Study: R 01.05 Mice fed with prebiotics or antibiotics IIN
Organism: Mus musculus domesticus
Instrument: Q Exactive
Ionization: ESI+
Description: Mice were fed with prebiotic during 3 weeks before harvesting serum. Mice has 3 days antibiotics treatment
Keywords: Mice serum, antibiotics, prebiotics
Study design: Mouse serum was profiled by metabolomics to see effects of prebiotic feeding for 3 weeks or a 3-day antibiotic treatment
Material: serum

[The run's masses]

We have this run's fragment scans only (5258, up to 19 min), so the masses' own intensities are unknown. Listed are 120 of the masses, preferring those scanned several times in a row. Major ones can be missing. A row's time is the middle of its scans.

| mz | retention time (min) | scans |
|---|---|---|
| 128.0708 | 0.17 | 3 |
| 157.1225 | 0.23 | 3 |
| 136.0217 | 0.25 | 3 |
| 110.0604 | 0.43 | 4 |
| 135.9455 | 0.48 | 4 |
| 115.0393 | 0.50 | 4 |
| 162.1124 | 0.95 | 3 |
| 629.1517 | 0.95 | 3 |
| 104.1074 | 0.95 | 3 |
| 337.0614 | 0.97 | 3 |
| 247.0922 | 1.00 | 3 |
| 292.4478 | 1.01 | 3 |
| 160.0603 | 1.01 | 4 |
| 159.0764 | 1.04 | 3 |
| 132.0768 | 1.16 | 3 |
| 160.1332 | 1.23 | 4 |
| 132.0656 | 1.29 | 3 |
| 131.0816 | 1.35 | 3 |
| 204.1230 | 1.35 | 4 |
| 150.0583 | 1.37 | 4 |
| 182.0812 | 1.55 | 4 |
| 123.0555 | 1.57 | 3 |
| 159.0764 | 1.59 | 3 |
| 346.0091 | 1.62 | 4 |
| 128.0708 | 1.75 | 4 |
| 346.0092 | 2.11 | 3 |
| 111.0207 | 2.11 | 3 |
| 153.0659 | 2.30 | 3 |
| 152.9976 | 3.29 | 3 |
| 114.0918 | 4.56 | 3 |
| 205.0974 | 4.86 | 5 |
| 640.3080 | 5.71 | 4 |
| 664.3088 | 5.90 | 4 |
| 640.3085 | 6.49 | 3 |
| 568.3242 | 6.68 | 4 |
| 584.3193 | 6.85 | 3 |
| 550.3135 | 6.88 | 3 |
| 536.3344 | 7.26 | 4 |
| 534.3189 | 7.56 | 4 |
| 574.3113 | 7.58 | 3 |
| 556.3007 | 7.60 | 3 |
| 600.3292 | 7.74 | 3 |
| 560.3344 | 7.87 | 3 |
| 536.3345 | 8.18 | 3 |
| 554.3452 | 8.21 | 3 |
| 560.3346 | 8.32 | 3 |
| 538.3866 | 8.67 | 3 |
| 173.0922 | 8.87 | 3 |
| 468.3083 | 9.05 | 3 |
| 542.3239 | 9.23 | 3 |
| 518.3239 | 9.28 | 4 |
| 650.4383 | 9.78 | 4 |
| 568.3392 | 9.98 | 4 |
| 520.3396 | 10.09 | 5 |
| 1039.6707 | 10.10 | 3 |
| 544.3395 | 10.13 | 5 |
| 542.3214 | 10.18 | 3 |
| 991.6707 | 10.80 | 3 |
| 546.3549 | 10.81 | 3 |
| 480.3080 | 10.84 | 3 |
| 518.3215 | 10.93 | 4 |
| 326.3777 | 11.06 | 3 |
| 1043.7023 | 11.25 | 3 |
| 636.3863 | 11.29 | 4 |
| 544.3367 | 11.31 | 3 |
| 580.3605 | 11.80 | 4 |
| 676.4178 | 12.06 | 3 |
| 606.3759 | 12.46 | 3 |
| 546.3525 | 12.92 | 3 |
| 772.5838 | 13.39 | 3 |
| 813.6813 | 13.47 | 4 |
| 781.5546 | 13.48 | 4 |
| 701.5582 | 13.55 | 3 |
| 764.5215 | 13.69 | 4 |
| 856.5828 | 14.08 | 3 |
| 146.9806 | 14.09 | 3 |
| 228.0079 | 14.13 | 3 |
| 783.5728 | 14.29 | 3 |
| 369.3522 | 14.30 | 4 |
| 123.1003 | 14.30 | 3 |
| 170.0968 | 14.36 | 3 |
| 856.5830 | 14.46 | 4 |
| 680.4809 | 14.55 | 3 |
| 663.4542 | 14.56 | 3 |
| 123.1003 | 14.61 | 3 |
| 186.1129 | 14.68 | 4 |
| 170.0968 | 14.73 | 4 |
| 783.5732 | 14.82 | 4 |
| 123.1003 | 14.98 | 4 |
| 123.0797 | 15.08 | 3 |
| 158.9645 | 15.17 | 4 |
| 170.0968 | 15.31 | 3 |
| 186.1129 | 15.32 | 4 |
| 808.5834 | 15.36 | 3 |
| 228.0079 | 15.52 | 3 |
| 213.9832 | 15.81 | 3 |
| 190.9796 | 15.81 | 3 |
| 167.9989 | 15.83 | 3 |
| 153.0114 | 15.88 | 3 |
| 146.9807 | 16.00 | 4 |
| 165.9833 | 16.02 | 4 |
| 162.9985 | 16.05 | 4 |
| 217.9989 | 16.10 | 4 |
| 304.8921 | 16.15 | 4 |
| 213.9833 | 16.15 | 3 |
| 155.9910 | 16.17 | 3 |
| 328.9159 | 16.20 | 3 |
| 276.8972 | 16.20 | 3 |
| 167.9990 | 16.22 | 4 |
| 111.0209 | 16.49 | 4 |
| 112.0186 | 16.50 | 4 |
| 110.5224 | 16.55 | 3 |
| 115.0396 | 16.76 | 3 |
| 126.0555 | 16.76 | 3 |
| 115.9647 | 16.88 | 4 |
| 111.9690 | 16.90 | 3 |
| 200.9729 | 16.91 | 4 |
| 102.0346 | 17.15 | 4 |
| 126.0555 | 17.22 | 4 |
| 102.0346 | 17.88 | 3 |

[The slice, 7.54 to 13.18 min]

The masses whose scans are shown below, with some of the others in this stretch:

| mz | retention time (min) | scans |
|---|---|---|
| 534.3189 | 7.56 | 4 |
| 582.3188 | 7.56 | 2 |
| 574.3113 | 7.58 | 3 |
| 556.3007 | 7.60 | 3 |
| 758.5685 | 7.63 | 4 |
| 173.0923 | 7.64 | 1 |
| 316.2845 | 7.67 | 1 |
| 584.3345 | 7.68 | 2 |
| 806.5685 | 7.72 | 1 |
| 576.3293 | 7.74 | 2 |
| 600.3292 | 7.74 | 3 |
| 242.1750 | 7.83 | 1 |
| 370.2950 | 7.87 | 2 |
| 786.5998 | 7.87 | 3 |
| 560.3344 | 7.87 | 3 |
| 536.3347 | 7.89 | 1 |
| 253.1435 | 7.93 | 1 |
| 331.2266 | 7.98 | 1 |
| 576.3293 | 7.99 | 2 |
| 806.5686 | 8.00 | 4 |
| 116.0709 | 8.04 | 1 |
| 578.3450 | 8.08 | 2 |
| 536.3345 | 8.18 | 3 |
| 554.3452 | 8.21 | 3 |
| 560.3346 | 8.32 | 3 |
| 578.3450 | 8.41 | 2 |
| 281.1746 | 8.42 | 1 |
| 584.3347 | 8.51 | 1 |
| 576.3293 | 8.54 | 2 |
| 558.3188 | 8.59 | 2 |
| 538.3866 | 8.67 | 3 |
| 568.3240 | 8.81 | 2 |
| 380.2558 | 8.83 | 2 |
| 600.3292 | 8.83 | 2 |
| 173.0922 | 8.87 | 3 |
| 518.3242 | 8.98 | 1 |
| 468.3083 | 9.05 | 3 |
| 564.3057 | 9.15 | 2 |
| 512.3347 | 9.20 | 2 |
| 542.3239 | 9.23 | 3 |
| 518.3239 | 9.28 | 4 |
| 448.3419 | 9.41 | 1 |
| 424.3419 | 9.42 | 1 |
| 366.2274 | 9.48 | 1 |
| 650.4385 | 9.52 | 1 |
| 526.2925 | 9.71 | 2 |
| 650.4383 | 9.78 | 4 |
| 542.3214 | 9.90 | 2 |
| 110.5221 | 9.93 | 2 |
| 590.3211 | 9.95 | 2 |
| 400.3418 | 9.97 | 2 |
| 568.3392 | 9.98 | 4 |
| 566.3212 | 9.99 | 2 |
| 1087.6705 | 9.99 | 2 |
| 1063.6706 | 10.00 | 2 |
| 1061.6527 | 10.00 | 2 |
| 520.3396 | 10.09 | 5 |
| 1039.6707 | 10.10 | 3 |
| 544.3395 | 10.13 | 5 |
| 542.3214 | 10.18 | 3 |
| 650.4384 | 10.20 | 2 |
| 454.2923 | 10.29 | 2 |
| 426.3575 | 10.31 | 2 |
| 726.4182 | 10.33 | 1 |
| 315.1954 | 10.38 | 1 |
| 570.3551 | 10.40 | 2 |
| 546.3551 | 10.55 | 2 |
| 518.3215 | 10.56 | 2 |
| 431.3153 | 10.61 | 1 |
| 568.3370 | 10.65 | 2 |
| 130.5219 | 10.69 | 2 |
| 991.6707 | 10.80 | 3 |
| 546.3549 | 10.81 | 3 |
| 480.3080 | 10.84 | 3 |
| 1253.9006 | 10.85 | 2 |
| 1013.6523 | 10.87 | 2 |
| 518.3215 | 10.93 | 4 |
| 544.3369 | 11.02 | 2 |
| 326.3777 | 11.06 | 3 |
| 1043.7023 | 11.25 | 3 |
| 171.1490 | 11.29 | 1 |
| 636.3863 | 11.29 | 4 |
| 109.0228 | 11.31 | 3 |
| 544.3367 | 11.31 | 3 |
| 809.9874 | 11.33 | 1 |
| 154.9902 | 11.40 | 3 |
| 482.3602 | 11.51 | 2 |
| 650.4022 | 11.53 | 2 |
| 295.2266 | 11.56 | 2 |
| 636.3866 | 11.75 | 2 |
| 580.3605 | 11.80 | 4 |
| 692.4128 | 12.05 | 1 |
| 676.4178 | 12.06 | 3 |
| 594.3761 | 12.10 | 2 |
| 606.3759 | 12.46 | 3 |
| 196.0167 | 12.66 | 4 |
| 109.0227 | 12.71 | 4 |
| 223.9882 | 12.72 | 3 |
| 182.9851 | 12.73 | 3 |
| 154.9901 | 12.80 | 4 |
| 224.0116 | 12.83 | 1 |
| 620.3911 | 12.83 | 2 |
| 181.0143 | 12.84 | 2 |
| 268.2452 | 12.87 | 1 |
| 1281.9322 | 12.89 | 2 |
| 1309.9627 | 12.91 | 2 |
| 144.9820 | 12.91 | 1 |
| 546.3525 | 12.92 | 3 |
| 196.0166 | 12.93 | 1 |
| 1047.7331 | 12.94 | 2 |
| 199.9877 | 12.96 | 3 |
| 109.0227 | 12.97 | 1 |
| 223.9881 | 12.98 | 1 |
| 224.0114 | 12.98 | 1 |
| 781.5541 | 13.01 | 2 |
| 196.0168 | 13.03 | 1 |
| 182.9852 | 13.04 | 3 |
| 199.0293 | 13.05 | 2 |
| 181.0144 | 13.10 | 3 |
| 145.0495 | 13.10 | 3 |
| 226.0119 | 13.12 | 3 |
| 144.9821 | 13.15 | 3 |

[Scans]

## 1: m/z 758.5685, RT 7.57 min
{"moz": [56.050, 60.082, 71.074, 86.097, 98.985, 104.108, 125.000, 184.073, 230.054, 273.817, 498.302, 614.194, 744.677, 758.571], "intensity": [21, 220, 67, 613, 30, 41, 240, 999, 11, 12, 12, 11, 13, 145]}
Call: Lipid: PC 34:2 (C42H80NO8P, [M+H]+).

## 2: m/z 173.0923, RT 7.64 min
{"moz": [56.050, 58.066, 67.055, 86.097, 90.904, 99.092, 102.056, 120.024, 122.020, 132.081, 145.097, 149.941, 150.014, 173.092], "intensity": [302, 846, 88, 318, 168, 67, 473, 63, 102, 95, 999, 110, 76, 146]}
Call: Fragment formulas: 145.097 C6H13N2O2+, 102.056 C4H8NO2+, 58.066 C3H8N+. Ion formula C7H13N2O3+; adduct and structure open. Class: Carboxylic acids and derivatives.

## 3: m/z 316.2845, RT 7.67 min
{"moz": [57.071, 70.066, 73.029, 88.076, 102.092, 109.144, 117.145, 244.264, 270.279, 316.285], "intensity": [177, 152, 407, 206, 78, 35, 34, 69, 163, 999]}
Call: Ion formula C18H38NO3+; adduct and structure open.

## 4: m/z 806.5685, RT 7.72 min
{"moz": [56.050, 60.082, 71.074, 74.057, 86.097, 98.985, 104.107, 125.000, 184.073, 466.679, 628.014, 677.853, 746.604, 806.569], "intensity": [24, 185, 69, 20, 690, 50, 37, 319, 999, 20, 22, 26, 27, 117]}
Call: Lipid: PC 38:6 (C46H80NO8P, [M+H]+). Only the total of carbons and double bonds is known.

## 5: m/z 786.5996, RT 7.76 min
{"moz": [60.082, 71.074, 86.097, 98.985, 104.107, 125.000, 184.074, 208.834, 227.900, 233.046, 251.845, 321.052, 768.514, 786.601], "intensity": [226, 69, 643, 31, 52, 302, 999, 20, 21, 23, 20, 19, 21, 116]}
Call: phosphatidylcholine; PC 36:2; C44H84NO8P; [M+H]+. Only the total of carbons and double bonds is known.

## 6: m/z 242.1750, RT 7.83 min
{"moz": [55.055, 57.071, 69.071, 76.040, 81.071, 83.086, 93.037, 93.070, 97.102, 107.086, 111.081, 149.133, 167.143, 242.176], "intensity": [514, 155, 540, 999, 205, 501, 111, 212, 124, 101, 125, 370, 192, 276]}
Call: Ion formula C13H24NO3+; adduct and structure open. Class: Carboxylic acids and derivatives.

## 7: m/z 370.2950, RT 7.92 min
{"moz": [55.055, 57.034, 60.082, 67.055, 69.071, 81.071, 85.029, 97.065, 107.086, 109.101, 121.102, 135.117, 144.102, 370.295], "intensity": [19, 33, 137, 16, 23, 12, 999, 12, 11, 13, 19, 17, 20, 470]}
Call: Level 3: CAR 14:1 | C21H39NO4 | [M+H]+. Double-bond position and branching are not determined.

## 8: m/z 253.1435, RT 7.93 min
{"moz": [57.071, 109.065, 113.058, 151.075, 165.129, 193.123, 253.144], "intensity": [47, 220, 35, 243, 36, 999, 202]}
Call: C14H21O4+; most likely C14H20O4 as [M+H]+. No structure assigned.

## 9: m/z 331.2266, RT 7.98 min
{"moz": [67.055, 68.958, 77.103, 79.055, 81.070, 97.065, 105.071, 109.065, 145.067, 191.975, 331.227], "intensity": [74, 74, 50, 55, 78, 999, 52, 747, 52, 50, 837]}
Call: Level 3: C21H30O3 | [M+H]+ | 21-hydroxyprogesterone64-85-7 or isomer | CC12CCC(=O)C=C1CCC1C2CCC2(C)C(C(=O)CO)CCC12 The isomer testosterone acetate (CC(=O)OC1CCC2C3CCC4=CC(=O)CCC4(C)C3CCC12C) fits about as well.

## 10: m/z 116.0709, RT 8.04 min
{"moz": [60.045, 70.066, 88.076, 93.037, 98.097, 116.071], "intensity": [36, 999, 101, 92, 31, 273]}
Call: Fragments: 88.076 C4H10NO+, 70.066 C4H8N+. Ion formula C5H10NO2+; adduct and structure open. Possibly formed in the source.

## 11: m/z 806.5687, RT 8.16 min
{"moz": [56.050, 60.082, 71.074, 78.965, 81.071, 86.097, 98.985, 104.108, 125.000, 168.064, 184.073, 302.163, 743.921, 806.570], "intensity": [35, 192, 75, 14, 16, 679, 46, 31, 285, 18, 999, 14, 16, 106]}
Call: Peaks explained: 184.073 C5H15NO4P+, 86.097 C5H12N+. Lipid: PC 38:6 (C46H80NO8P, [M+H]+).

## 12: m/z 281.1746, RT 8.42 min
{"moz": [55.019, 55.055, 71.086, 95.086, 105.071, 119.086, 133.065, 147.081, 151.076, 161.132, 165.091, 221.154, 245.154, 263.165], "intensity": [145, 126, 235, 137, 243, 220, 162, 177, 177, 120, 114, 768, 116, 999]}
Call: Ion formula C16H25O4+; adduct and structure open.

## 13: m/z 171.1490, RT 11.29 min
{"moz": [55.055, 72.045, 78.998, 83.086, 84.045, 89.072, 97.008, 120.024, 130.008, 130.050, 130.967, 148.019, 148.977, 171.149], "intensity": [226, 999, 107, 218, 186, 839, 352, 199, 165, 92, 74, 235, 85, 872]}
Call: C9H19N2O+; most likely C9H18N2O as [M+H]+. No structure assigned.
Possible structures for C9H18N2O [M+H]+ (probability): 3-Cyclohexyl-1,1-dimethylurea, CN(C)C(=O)NC1CCCCC1: 43% | something else: 57%

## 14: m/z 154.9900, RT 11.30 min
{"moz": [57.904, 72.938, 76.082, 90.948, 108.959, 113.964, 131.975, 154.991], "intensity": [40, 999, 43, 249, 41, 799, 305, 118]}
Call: Reads as inorganic or metal-containing ion.

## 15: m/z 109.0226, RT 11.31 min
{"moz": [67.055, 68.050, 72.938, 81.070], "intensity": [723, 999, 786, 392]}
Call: Reads as inorganic or metal-containing ion. This scan alone may not settle the call.

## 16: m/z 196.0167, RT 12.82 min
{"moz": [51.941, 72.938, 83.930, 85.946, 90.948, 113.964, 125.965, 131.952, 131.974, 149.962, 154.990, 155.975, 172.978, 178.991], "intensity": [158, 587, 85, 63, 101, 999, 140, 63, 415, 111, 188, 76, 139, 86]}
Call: Reads as inorganic or metal-containing ion.

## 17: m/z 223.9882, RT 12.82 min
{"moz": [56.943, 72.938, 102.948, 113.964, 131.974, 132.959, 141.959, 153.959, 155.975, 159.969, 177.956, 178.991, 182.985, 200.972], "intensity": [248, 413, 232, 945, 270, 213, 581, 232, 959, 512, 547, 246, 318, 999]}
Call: Reads as inorganic or metal-containing ion.

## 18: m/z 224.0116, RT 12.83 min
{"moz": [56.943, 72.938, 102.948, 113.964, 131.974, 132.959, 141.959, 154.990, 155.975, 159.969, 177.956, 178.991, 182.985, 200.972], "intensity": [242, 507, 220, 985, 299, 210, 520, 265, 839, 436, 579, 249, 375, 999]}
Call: Reads as inorganic or metal-containing ion.

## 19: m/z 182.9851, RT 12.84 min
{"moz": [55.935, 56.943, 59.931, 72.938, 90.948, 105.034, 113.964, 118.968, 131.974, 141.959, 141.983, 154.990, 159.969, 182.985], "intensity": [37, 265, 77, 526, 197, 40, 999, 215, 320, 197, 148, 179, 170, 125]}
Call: Reads as inorganic or metal-containing ion.

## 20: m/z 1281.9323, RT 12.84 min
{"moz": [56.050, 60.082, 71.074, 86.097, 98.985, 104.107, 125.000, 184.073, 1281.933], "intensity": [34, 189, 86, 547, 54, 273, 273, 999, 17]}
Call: Small ions: 104.107 C5H14NO+, 86.097 C5H12N+, 60.082 C3H10N+. Commonly read as 104.107 (choline), though other structures fit. Formula: undetermined. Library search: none.

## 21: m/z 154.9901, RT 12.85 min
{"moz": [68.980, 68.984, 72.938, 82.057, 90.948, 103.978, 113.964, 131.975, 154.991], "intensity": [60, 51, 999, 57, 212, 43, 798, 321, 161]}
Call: Reads as inorganic or metal-containing ion.

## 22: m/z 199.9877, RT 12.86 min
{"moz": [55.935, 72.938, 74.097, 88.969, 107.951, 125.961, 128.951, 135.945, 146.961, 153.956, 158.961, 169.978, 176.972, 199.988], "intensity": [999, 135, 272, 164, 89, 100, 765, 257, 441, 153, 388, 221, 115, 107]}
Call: Reads as inorganic or metal-containing ion.

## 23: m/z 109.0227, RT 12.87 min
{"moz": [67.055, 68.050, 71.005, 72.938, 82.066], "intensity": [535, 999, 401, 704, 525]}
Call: Reads as inorganic or metal-containing ion. This scan alone may not settle the call.

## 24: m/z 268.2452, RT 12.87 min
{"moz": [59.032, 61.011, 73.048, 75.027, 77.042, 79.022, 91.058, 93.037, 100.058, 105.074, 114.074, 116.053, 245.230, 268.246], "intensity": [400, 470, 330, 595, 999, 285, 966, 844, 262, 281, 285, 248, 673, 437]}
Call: Formula: undetermined. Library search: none.

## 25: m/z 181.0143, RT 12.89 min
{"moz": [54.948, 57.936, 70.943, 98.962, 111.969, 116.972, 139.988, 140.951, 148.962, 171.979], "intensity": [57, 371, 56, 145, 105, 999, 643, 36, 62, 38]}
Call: Reads as inorganic or metal-containing ion.

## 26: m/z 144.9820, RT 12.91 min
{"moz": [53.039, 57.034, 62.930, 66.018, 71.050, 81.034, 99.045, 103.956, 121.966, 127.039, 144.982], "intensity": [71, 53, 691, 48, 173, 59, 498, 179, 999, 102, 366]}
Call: Reads as inorganic or metal-containing ion. This scan alone may not settle the call.

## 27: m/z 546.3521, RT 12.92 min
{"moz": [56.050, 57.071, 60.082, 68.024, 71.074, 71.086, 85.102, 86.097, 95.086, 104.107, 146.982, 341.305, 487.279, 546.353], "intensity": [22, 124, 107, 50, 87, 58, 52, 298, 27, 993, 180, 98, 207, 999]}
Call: C26H54NNaO7P+; most likely C26H54NO7P as [M+Na]+. No structure assigned. Class: Glycerophospholipids.

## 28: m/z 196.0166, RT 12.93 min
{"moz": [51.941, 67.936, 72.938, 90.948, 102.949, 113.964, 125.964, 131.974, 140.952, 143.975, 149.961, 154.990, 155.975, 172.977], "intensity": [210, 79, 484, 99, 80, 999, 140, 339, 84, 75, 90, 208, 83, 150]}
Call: Reads as inorganic or metal-containing ion.

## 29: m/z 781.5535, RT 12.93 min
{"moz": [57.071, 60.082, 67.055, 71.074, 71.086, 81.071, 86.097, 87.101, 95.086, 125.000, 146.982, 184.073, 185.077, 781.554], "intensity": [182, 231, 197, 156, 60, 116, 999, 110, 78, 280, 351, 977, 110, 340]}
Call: Small ions: 86.097 C5H12N+, 81.071 C6H9+, 67.055 C5H7+, 60.082 C3H10N+, 57.071 C4H9+. Formula: undetermined. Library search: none.

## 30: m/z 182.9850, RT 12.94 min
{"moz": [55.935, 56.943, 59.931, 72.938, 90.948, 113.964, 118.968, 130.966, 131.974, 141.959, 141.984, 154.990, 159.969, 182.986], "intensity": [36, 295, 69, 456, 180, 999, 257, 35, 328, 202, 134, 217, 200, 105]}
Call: Reads as inorganic or metal-containing ion.

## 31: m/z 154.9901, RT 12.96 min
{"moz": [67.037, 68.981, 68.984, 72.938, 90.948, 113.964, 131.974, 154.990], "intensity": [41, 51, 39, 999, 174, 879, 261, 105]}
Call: Reads as inorganic or metal-containing ion.

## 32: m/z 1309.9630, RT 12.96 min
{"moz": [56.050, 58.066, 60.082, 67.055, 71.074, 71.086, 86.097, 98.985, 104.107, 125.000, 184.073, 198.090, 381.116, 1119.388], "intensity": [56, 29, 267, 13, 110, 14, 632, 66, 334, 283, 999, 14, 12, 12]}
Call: Small ions: 104.107 C5H14NO+, 86.097 C5H12N+, 60.082 C3H10N+. Commonly read as 104.107 (choline), though other structures fit. Formula: undetermined. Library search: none.

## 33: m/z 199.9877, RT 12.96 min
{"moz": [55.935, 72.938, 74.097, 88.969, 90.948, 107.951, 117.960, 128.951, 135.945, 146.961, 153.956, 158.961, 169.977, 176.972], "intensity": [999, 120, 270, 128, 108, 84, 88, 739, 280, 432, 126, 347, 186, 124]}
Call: Reads as inorganic or metal-containing ion.

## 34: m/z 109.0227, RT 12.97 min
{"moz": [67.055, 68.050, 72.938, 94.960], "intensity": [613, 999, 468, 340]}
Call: Reads as inorganic or metal-containing ion. This scan alone may not settle the call.

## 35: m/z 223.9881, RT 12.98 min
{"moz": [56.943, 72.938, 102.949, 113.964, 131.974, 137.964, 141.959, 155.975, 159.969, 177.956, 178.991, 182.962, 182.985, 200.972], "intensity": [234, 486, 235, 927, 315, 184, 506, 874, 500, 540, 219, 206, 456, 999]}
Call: Reads as inorganic or metal-containing ion.

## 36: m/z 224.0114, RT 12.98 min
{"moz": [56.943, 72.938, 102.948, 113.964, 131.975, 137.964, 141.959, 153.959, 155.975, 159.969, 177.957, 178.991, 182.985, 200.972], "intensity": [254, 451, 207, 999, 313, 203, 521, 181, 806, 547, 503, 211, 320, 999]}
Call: Reads as inorganic or metal-containing ion.

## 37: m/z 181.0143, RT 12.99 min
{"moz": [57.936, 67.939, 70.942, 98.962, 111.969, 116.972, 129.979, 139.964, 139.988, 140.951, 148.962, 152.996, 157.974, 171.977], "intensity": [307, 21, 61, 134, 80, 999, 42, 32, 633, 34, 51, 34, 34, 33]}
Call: Reads as inorganic or metal-containing ion.

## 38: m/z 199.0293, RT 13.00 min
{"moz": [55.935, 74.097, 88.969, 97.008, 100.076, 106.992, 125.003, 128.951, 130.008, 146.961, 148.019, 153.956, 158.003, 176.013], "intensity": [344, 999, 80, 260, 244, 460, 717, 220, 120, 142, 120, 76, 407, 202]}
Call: Reads as inorganic or metal-containing ion. This scan alone may not settle the call.

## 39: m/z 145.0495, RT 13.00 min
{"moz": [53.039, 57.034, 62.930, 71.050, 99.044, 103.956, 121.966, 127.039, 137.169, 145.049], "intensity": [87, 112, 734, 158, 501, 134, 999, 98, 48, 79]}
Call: Losses from the precursor: CH2O2 to 99.044, C2H2O3 to 71.050. Ion formula C6H9O4+; adduct and structure open. Some main peaks are unassigned, so the spectrum may be mixed.

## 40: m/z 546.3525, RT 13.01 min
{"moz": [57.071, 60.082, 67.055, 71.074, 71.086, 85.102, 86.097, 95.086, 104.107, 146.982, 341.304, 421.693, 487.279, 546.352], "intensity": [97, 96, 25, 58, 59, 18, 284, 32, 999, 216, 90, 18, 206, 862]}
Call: Assigned ions: 146.982 C2H5NaO4P+, 104.107 C5H14NO+, 86.097 C5H12N+, 71.086 C5H11+, 60.082 C3H10N+, 57.071 C4H9+. C26H54NNaO7P+; most likely C26H54NO7P as [M+Na]+. No structure assigned. Class: Glycerophospholipids.

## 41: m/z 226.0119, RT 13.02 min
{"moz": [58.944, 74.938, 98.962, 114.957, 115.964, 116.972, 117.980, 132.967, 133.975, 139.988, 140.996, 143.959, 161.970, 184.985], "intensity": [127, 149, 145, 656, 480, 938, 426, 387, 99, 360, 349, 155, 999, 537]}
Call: Reads as inorganic or metal-containing ion.

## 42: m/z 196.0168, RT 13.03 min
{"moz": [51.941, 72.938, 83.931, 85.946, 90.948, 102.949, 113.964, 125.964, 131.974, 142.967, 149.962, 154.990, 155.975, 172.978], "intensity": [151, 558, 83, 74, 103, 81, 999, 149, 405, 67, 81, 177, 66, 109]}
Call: Reads as inorganic or metal-containing ion.

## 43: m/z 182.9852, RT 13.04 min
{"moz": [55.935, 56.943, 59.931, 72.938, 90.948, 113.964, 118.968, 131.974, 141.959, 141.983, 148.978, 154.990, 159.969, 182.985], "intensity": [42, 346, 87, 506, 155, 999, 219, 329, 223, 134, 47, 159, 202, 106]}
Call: Reads as inorganic or metal-containing ion.

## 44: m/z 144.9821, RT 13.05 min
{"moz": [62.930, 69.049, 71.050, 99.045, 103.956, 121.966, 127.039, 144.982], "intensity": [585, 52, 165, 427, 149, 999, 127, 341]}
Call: Reads as inorganic or metal-containing ion. This scan alone may not settle the call.

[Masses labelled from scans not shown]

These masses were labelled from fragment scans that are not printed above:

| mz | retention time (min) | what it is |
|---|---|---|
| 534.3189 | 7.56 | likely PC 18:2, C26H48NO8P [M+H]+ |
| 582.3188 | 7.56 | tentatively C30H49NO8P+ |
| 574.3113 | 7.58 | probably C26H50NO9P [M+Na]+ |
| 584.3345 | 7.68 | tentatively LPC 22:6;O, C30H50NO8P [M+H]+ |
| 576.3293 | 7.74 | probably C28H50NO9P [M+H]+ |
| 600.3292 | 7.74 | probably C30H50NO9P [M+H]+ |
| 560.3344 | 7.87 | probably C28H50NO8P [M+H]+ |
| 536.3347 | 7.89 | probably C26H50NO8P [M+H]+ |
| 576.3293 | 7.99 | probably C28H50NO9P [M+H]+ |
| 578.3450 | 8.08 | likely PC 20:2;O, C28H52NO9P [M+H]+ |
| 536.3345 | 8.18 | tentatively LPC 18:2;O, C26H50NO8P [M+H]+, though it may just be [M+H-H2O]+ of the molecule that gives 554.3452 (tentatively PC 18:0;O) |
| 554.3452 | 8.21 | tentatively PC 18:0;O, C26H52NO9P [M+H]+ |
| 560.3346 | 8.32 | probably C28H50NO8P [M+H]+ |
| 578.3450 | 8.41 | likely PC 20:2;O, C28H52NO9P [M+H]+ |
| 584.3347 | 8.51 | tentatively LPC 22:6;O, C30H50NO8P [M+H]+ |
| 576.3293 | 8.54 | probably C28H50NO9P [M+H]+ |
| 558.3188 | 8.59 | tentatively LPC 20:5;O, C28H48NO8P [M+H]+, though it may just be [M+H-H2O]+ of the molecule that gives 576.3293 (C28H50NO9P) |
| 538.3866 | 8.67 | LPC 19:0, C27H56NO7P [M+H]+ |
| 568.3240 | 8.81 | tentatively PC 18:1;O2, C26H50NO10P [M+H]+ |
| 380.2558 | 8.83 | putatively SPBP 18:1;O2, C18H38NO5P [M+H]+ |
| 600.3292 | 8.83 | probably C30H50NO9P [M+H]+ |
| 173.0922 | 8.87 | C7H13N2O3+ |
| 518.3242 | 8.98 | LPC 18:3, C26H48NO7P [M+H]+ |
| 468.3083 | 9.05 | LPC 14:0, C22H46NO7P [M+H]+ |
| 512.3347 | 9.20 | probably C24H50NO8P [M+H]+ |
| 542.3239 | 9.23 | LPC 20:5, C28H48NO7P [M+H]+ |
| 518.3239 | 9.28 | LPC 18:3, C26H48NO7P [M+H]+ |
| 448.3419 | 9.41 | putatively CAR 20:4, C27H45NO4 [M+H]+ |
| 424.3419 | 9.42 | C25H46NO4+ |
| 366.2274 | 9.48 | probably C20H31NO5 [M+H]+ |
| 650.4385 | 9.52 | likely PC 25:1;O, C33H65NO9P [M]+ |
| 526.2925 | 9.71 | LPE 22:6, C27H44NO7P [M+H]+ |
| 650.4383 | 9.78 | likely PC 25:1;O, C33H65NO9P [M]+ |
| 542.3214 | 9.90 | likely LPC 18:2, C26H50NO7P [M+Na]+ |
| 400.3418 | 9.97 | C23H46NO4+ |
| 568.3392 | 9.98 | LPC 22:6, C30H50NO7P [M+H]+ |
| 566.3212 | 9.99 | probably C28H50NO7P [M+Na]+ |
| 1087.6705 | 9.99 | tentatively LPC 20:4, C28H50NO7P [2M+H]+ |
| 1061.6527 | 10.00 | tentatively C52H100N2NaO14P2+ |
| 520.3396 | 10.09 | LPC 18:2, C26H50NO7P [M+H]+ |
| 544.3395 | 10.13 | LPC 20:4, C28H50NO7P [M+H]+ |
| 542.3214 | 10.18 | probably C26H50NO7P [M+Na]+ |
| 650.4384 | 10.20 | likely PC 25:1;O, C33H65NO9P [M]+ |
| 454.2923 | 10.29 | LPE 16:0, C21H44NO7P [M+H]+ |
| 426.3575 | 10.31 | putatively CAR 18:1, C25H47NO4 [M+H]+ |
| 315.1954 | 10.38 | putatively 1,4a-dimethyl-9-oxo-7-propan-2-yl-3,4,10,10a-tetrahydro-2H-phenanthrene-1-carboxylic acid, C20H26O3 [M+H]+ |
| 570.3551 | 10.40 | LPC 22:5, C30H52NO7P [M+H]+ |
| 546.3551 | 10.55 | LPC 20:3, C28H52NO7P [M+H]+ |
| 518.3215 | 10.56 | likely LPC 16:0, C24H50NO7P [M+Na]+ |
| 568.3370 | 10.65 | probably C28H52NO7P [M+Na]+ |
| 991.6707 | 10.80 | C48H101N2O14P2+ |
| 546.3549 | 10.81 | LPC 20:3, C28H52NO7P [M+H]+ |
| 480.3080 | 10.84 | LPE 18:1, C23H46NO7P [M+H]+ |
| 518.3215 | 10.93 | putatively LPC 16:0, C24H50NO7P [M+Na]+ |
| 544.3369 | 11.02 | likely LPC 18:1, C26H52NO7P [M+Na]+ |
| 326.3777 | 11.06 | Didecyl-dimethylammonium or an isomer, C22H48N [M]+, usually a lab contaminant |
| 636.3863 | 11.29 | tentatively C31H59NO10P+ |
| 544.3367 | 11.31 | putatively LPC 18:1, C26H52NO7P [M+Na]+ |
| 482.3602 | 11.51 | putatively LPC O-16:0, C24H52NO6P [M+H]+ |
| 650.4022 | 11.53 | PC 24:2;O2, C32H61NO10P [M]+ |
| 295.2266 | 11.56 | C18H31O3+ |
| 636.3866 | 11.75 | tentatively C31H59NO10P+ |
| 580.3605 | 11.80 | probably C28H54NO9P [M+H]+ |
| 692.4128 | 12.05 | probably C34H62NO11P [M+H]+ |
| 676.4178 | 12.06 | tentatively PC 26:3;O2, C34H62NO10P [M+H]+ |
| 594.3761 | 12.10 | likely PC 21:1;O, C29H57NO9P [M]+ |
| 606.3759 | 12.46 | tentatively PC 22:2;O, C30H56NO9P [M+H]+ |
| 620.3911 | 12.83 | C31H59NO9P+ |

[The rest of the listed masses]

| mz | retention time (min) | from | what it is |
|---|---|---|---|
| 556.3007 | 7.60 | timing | probably [M+Na]+ of the molecule that gives 534.3189 (likely PC 18:2) |
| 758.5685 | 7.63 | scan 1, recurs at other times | PC 34:2, C42H80NO8P [M+H]+ (perhaps background, or a peak's tail) |
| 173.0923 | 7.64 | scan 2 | C7H13N2O3+ |
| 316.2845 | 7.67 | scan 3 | C18H38NO3+ |
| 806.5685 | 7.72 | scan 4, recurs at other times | PC 38:6, C46H80NO8P [M+H]+ (perhaps background, or a peak's tail) |
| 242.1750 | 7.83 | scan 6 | C13H24NO3+ |
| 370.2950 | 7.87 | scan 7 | CAR 14:1, C21H39NO4 [M+H]+ |
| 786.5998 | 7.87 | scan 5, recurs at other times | PC 36:2, C44H84NO8P [M+H]+ (perhaps background, or a peak's tail) |
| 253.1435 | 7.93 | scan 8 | probably C14H20O4 [M+H]+ |
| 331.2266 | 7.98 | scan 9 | tentatively 21-hydroxyprogesterone64-85-7 or an isomer, C21H30O3 [M+H]+ |
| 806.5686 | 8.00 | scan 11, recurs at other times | PC 38:6, C46H80NO8P [M+H]+ (perhaps background, or a peak's tail) |
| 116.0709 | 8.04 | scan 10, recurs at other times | C5H10NO2+ (perhaps background, or a peak's tail) |
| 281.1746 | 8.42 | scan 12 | C16H25O4+ |
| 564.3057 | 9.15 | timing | probably [M+Na]+ of the molecule that gives 542.3239 (LPC 20:5) |
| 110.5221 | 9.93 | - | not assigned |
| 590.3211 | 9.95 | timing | probably [M+Na]+ of the molecule that gives 568.3392 (LPC 22:6) |
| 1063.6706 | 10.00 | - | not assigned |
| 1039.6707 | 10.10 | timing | probably [2M+H]+ of the molecule that gives 520.3396 (LPC 18:2) |
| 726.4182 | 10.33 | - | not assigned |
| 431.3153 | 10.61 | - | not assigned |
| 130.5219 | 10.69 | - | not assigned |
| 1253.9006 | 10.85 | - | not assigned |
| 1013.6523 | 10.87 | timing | probably [2M+Na]+ of the molecule that gives 518.3215 (putatively LPC 16:0) |
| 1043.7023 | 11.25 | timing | probably [2M+H]+ of the molecule that gives 544.3367 (putatively LPC 18:1) |
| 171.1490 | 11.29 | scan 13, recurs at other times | probably C9H18N2O [M+H]+ (perhaps background, or a peak's tail) |
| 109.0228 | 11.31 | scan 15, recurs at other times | probably an inorganic or metal-containing ion (perhaps background, or a peak's tail) |
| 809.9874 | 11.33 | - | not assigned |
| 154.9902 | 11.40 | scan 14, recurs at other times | probably an inorganic or metal-containing ion (perhaps background, or a peak's tail) |
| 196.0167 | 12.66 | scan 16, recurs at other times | probably an inorganic or metal-containing ion (perhaps background, or a peak's tail) |
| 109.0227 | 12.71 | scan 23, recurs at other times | probably an inorganic or metal-containing ion (perhaps background, or a peak's tail) |
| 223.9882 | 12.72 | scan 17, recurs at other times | probably an inorganic or metal-containing ion (perhaps background, or a peak's tail) |
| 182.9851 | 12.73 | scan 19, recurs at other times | probably an inorganic or metal-containing ion (perhaps background, or a peak's tail) |
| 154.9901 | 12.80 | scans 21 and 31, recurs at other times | probably an inorganic or metal-containing ion (perhaps background, or a peak's tail) |
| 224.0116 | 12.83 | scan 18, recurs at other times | probably an inorganic or metal-containing ion (perhaps background, or a peak's tail) |
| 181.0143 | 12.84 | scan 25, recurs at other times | probably an inorganic or metal-containing ion (perhaps background, or a peak's tail) |
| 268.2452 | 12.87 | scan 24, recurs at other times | not assigned (perhaps background, or a peak's tail) |
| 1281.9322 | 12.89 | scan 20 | not assigned |
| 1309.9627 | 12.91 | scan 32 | not assigned |
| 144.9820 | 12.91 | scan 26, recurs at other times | probably an inorganic or metal-containing ion (perhaps background, or a peak's tail) |
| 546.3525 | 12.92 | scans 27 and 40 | probably C26H54NO7P [M+Na]+ |
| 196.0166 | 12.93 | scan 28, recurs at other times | probably an inorganic or metal-containing ion (perhaps background, or a peak's tail) |
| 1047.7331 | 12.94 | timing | probably [2M+H]+ of the molecule that gives 546.3525 (C26H54NO7P) |
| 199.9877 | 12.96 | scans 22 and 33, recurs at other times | probably an inorganic or metal-containing ion (perhaps background, or a peak's tail) |
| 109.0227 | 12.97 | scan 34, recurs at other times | probably an inorganic or metal-containing ion (perhaps background, or a peak's tail) |
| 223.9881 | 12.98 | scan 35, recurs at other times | probably an inorganic or metal-containing ion (perhaps background, or a peak's tail) |
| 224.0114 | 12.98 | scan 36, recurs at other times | probably an inorganic or metal-containing ion (perhaps background, or a peak's tail) |
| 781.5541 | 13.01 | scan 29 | not assigned |
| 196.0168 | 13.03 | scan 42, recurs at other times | probably an inorganic or metal-containing ion (perhaps background, or a peak's tail) |
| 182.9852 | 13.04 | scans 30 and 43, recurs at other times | probably an inorganic or metal-containing ion (perhaps background, or a peak's tail) |
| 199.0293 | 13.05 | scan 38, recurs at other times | probably an inorganic or metal-containing ion (perhaps background, or a peak's tail) |
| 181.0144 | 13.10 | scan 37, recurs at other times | probably an inorganic or metal-containing ion (perhaps background, or a peak's tail) |
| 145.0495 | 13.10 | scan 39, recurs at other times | probably C6H9O4+ (the spectrum may be mixed) (perhaps background, or a peak's tail) |
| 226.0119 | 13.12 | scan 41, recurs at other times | probably an inorganic or metal-containing ion (perhaps background, or a peak's tail) |
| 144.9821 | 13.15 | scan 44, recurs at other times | probably an inorganic or metal-containing ion (perhaps background, or a peak's tail) |

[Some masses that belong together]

- At 7.56 min, 2 masses probably come from one molecule, likely PC 18:2 (C26H48NO8P): 534.3189 [M+H]+ and 556.3007 [M+Na]+.
- At 9.23 min, 2 masses probably come from one molecule, LPC 20:5 (C28H48NO7P): 542.3239 [M+H]+ and 564.3057 [M+Na]+.
- At 9.98 min, 2 masses probably come from one molecule, LPC 22:6 (C30H50NO7P): 568.3392 [M+H]+ and 590.3211 [M+Na]+.
- At 10.09 min, 2 masses probably come from one molecule, LPC 18:2 (C26H50NO7P): 520.3396 [M+H]+ and 1039.6707 [2M+H]+.
- At 10.93 min, 2 masses probably come from one molecule, putatively LPC 16:0 (C24H50NO7P): 518.3215 [M+Na]+ and 1013.6523 [2M+Na]+.
- At 11.31 min, 2 masses probably come from one molecule, putatively LPC 18:1 (C26H52NO7P): 544.3367 [M+Na]+ and 1043.7023 [2M+H]+.
- At 12.92 min, 2 masses probably come from one molecule, C26H54NO7P: 546.3525 [M+Na]+ and 1047.7331 [2M+H]+.